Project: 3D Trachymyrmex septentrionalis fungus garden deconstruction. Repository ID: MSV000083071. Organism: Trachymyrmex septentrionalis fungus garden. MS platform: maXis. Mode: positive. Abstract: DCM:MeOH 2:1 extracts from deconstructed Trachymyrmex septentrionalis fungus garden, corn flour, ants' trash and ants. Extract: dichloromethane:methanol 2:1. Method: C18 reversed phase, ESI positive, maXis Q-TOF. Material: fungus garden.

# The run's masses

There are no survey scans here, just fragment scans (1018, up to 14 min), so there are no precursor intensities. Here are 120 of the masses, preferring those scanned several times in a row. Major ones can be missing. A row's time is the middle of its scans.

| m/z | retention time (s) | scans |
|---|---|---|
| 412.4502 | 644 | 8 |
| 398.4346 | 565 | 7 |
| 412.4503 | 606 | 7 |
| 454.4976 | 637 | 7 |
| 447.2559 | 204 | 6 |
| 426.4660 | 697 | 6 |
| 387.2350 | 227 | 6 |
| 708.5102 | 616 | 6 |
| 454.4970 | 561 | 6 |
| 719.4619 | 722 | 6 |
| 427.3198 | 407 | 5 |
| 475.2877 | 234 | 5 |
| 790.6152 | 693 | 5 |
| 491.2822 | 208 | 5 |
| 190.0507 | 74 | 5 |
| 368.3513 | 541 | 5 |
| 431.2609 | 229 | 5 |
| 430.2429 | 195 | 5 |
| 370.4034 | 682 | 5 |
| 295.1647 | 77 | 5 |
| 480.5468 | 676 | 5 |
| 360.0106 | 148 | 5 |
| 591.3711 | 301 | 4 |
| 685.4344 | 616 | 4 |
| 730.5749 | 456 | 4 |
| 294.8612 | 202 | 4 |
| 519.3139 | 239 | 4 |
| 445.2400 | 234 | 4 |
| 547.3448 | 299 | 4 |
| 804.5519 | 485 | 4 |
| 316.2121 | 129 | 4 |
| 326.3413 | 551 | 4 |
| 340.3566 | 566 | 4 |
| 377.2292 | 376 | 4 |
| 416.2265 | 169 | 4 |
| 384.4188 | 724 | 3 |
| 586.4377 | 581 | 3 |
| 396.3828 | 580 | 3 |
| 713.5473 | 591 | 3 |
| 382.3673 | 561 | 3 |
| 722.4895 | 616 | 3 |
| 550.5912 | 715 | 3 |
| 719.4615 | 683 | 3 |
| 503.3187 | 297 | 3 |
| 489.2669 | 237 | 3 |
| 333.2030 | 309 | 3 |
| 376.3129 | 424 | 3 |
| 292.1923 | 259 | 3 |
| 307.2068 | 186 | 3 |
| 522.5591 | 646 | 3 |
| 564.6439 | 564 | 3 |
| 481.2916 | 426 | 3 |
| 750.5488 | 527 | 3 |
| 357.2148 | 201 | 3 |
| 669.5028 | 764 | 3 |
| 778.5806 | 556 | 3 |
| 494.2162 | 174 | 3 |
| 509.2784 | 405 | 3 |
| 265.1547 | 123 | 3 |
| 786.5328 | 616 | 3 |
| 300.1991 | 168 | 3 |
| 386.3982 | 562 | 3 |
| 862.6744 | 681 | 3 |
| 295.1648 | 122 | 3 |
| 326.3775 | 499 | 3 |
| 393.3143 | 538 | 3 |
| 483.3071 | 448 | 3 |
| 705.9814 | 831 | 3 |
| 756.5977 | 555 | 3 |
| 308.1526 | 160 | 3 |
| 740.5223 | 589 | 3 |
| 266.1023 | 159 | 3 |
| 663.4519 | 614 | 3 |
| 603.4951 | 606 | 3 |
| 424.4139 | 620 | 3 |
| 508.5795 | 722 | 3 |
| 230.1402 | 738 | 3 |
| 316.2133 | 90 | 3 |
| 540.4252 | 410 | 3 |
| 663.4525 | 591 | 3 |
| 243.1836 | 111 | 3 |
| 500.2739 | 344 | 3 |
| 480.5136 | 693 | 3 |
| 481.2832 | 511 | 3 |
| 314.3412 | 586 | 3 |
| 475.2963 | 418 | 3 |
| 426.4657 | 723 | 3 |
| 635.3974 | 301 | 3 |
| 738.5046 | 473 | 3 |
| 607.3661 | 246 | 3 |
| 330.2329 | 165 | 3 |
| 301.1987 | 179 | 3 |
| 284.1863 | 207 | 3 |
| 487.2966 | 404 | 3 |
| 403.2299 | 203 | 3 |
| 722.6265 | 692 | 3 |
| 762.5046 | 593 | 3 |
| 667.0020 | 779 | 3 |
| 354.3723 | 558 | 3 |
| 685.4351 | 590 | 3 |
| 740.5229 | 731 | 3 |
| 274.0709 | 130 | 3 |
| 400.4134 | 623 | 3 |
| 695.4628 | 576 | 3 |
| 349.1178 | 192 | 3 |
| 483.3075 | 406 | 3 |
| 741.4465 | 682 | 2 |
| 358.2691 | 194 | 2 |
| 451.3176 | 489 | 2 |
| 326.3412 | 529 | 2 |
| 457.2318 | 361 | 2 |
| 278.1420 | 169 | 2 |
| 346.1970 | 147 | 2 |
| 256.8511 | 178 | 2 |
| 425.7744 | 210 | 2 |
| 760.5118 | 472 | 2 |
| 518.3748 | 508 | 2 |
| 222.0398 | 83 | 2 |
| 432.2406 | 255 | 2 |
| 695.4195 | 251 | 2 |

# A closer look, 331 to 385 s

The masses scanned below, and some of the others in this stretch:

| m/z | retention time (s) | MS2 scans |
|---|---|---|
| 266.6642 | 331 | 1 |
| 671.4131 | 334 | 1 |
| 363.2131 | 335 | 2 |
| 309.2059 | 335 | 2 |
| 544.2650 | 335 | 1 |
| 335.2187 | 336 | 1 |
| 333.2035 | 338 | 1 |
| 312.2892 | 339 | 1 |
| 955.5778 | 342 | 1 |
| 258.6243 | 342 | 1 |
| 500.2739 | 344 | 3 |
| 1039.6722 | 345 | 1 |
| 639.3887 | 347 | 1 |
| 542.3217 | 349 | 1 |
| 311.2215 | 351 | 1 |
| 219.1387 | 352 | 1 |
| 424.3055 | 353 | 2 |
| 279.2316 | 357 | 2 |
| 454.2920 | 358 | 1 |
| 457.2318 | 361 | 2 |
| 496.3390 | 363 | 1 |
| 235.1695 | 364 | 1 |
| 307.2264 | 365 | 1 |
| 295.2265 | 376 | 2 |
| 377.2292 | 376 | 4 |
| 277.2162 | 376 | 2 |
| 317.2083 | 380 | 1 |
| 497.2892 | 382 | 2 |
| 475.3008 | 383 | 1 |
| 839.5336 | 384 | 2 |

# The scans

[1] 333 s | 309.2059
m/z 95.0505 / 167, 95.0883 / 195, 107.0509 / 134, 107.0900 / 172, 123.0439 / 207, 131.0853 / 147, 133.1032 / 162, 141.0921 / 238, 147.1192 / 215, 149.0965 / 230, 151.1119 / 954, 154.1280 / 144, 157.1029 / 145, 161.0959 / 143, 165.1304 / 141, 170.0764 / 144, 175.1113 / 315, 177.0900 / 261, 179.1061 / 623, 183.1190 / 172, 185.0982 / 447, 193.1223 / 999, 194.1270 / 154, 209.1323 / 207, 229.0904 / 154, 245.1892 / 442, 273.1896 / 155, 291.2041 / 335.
The ion is C18H29O4+.
Fragment ions: 95.0505: C6H7O+; 123.0439: C7H7O2+; 131.0853: C10H11+; 141.0921: C8H13O2+; 149.0965: C10H13O+; 151.1119: C10H15O+; 161.0959: C11H13O+; 175.1113: C12H15O+; 179.1061: C11H15O2+; 193.1223: C12H17O2+; 209.1323: C16H17+; 245.1892: C17H25O+

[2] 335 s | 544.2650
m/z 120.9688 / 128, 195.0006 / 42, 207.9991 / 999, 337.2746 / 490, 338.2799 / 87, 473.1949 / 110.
Tentatively the lipid LPS 18:2 (C24H44NO9P, [M+Na]+).
Fragment ions: 120.9688: C2H2O4P+; 207.9991: C3H8NNaO6P+; 473.1949: C20H35NaO9P+

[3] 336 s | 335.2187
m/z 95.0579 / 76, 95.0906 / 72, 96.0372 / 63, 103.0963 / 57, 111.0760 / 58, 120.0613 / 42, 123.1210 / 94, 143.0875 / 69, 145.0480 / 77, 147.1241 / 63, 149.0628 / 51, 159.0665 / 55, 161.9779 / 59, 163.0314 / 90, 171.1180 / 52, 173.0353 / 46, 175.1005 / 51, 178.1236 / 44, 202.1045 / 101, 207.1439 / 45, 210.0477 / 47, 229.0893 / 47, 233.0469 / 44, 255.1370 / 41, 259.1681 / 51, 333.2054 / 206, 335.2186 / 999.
Ion formula probably C18H32NaO4+.

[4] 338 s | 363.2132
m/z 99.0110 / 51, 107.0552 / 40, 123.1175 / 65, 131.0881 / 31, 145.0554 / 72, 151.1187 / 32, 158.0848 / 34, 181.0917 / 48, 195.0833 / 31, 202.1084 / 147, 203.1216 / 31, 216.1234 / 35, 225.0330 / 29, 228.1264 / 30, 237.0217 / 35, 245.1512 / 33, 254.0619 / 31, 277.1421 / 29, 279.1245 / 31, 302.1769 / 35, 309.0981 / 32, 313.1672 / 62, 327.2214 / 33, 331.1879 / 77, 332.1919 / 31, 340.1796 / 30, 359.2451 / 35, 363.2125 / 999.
Losses from the precursor: CH4O to 331.1879. Low-mass fragments fit 123.1175 C9H15+. Formula: undetermined. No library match.

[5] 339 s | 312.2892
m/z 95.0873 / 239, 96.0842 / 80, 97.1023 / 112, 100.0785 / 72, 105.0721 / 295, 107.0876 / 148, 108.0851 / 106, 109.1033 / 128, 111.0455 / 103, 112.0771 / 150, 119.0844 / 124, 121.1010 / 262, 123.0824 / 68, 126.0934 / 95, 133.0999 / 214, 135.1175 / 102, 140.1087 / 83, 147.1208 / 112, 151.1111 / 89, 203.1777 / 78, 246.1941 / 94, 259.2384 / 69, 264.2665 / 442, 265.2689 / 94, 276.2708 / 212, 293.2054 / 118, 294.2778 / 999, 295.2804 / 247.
Ion formula probably C19H38NO2+. This scan alone may not settle the call.

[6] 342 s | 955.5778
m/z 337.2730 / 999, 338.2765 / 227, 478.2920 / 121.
Ion formula probably C46H89N2O14P2+. Likely class: Glycerophospholipids.
Fragment ions: 478.2920: C23H45NO7P+

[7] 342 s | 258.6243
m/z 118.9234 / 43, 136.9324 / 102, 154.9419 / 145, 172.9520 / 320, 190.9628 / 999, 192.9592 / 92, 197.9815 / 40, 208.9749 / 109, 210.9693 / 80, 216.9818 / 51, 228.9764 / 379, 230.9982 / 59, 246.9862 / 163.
Likely inorganic or metal-containing ion.

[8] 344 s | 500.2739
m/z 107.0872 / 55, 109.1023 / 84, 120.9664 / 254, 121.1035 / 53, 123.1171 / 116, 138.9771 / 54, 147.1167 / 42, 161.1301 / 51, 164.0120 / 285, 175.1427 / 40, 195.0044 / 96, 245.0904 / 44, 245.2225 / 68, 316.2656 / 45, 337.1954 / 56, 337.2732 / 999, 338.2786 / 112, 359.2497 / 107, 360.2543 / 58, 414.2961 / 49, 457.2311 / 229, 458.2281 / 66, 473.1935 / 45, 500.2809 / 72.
Tentatively the lipid LPE 18:2 (C23H44NO7P, [M+Na]+).
Fragment ions: 109.1023: C8H13+; 123.1171: C9H15+; 147.1167: C11H15+; 195.0044: C3H9NaO6P+; 316.2656: C21H34NO+; 457.2311: C21H39NaO7P+; 458.2281: C20H38NNaO7P+; 500.2809: precursor

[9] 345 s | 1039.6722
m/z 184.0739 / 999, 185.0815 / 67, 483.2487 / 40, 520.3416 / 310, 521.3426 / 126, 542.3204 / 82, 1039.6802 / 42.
Ion formula probably C52H101N2O14P2+.
Fragment ions: 184.0739: C5H15NO4P+; 185.0815: C9H13O4+; 1039.6802: precursor

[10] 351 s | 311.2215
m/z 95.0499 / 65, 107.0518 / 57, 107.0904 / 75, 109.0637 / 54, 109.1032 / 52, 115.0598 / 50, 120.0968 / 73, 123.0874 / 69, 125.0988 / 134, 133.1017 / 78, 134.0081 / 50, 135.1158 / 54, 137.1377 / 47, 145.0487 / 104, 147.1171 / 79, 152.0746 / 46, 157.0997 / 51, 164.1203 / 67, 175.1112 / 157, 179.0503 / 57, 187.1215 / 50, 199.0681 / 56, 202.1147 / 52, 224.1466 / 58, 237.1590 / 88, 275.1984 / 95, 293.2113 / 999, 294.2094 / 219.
C18H31O4+; most likely C18H30O4 as [M+H]+. No structure assigned.
Fragment ions: 95.0499: C6H7O+; 133.1017: C10H13+; 147.1171: C11H15+; 293.2113: C18H29O3+

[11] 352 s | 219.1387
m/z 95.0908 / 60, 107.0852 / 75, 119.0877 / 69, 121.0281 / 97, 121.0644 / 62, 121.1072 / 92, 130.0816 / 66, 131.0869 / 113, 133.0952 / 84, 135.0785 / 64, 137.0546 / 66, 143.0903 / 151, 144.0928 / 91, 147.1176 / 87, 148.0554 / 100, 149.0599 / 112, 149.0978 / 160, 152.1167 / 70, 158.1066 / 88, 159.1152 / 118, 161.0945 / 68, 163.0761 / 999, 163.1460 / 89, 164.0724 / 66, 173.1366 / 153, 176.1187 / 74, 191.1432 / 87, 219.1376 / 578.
Ion formula probably C14H19O2+.
Fragment ions: 107.0852: C8H11+; 121.0281: C7H5O2+; 121.0644: C8H9O+; 131.0869: C10H11+; 147.1176: C11H15+; 149.0599: C9H9O2+; 163.0761: C10H11O2+; 191.1432: C13H19O+; 219.1376: precursor

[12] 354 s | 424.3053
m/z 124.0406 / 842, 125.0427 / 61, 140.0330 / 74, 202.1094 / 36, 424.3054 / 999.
Ion formula probably C24H42NO5+. This scan alone may not settle the call.
Fragment ions: 124.0406: C6H6NO2+; 202.1094: C9H16NO4+; 424.3054: precursor

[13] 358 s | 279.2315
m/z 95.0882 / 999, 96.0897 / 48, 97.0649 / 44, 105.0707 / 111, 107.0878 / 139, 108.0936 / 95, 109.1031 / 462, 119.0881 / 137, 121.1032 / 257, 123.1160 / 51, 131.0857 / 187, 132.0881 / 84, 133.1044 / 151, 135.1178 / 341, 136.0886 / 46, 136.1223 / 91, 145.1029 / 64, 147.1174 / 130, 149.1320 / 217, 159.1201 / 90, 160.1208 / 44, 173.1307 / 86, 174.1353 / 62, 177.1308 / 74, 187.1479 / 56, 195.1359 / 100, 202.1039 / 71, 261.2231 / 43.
The ion is C18H31O2+. This scan alone may not settle the call. Much of the strong signal is not assigned to this ion.

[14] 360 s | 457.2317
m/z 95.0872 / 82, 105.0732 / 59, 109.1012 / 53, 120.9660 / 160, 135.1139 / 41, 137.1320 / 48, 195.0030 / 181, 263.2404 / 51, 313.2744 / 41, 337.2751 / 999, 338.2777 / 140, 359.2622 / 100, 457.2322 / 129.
Ion formula probably C21H39NaO7P+. This scan alone may not settle the call. Much of the strong signal is not assigned to this ion.

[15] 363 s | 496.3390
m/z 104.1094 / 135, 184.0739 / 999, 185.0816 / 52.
The ion is C24H51NO7P+. Likely class: Glycerophospholipids.
Fragment ions: 184.0739: C5H15NO4P+; 185.0816: C9H13O4+

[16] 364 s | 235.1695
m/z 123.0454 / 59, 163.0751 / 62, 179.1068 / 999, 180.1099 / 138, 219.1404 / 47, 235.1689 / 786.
[M+H]+ of C15H22O2; best candidate, uncertain: 3,5-Ditert-butyl-4-hydroxybenzaldehyde, CC(C)(C)c1cc(C=O)cc(C(C)(C)C)c1O. This scan alone may not settle the call.
Fragment ions: 123.0454: C7H7O2+; 163.0751: C10H11O2+; 179.1068: C11H15O2+; 235.1689: precursor
Candidates for C15H22O2 [M+H]+, with the chance of each: 3,5-Ditert-butyl-4-hydroxybenzaldehyde, CC(C)(C)c1cc(C=O)cc(C(C)(C)C)c1O (0.68); 3,5-Di-tert-butylsalicylaldehyde, CC(C)(C)c1cc(C=O)c(O)c(C(C)(C)C)c1 (0.14); 3,5-Di-tert-butylbenzoic acid, CC(C)(C)c1cc(C(=O)O)cc(C(C)(C)C)c1 (0.04); not listed (0.14)

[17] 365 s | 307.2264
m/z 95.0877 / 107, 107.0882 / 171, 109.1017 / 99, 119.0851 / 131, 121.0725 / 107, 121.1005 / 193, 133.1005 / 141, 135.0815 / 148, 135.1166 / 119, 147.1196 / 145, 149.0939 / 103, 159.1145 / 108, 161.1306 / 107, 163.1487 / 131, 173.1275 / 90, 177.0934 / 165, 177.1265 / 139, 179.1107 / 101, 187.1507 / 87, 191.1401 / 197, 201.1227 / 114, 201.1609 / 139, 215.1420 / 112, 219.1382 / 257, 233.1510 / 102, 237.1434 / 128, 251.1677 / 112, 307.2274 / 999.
The ion is C19H31O3+.

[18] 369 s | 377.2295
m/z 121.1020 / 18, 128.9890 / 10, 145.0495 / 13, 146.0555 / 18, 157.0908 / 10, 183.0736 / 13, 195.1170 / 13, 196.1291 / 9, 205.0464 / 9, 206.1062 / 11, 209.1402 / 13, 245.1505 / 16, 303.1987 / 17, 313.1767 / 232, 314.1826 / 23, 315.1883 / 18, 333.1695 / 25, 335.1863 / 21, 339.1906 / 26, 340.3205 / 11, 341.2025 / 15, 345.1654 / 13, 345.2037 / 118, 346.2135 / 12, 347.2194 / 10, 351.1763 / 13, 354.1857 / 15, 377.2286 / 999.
Ion formula probably C20H34NaO5+. This scan alone may not settle the call.
Fragment ions: 121.1020: C9H13+; 145.0495: C6H9O4+; 195.1170: C15H15+; 209.1402: C9H21O5+; 245.1505: C14H22NaO2+; 333.1695: C17H26NaO5+; 335.1863: C17H28NaO5+; 345.2037: C19H30NaO4+; 347.2194: C19H32NaO4+; 377.2286: precursor

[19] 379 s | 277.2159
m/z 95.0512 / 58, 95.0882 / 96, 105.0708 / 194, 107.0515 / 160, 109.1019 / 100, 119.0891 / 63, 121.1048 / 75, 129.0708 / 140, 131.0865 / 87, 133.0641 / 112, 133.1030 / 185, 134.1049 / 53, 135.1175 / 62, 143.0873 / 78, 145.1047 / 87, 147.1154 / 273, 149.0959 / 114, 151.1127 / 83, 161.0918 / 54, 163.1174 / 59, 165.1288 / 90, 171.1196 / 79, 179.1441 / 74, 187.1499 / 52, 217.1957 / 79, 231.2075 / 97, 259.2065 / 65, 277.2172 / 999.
The ion is C18H29O2+. This scan alone may not settle the call.

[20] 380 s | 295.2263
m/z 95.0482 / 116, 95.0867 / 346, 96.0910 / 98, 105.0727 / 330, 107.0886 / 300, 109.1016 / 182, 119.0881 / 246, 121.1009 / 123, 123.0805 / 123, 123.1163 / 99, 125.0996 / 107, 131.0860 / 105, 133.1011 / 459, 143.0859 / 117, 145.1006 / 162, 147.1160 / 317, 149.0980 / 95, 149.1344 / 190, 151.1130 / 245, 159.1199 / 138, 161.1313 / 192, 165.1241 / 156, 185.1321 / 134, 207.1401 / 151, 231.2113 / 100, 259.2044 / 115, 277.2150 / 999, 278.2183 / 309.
The ion is C18H31O3+.

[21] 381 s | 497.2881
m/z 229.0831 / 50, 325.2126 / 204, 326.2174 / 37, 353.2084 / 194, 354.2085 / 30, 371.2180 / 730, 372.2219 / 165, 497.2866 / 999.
Ion formula probably C28H42NaO6+. This ion alone may not settle the call.

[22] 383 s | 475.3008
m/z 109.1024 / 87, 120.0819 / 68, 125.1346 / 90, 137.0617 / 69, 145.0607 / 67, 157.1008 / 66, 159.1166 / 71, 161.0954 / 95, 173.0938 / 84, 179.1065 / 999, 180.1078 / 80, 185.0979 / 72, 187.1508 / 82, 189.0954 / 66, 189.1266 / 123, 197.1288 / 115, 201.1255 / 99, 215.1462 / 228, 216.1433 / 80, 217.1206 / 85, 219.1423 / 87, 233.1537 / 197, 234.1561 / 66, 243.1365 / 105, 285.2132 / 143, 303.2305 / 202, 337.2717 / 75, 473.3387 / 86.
Low-mass fragments fit 145.0607 C5H9N2O3+, 120.0819 C8H10N+, 109.1024 C8H13+. Formula: undetermined. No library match.

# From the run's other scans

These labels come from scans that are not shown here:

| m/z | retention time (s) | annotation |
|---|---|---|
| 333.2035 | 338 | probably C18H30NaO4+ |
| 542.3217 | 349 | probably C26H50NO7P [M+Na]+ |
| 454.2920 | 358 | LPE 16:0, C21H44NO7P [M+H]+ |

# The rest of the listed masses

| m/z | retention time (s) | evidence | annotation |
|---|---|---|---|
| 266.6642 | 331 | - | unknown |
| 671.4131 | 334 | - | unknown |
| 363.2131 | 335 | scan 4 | unknown |
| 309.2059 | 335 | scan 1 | C18H29O4+ |
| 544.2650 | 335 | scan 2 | tentatively LPS 18:2, C24H44NO9P [M+Na]+ |
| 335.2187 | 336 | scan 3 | tentatively C18H32NaO4+ |
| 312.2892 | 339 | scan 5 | tentatively C19H38NO2+ |
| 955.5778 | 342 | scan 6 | tentatively C46H89N2O14P2+ |
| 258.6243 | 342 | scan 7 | probably an inorganic or metal-containing ion |
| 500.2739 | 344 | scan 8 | tentatively LPE 18:2, C23H44NO7P [M+Na]+ |
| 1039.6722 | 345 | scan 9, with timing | probably [2M+H]+ of the molecule that gives 542.3217 (C26H50NO7P) |
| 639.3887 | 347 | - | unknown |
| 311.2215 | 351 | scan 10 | probably C18H30O4 [M+H]+ |
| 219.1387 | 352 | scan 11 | tentatively C14H19O2+ |
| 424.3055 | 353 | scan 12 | tentatively C24H42NO5+ |
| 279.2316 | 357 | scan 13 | probably C18H31O2+ (the spectrum may be mixed) |
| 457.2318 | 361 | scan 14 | tentatively C21H39NaO7P+ (the spectrum may be mixed) |
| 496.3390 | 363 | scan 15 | C24H51NO7P+ |
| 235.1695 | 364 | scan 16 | tentatively 3,5-Ditert-butyl-4-hydroxybenzaldehyde, C15H22O2 [M+H]+, usually a lab contaminant |
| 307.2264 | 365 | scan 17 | probably C19H31O3+ |
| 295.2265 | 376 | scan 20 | probably C18H31O3+ |
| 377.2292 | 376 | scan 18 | tentatively C20H34NaO5+ |
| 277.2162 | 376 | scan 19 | probably C18H29O2+ |
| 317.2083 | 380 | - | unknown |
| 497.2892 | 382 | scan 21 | tentatively C28H42NaO6+ |
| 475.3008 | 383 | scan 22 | unknown |
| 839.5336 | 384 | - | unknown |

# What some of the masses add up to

- At 349 s, 2 masses probably come from one molecule, C26H50NO7P: 542.3217 [M+Na]+ and 1039.6722 [2M+H]+.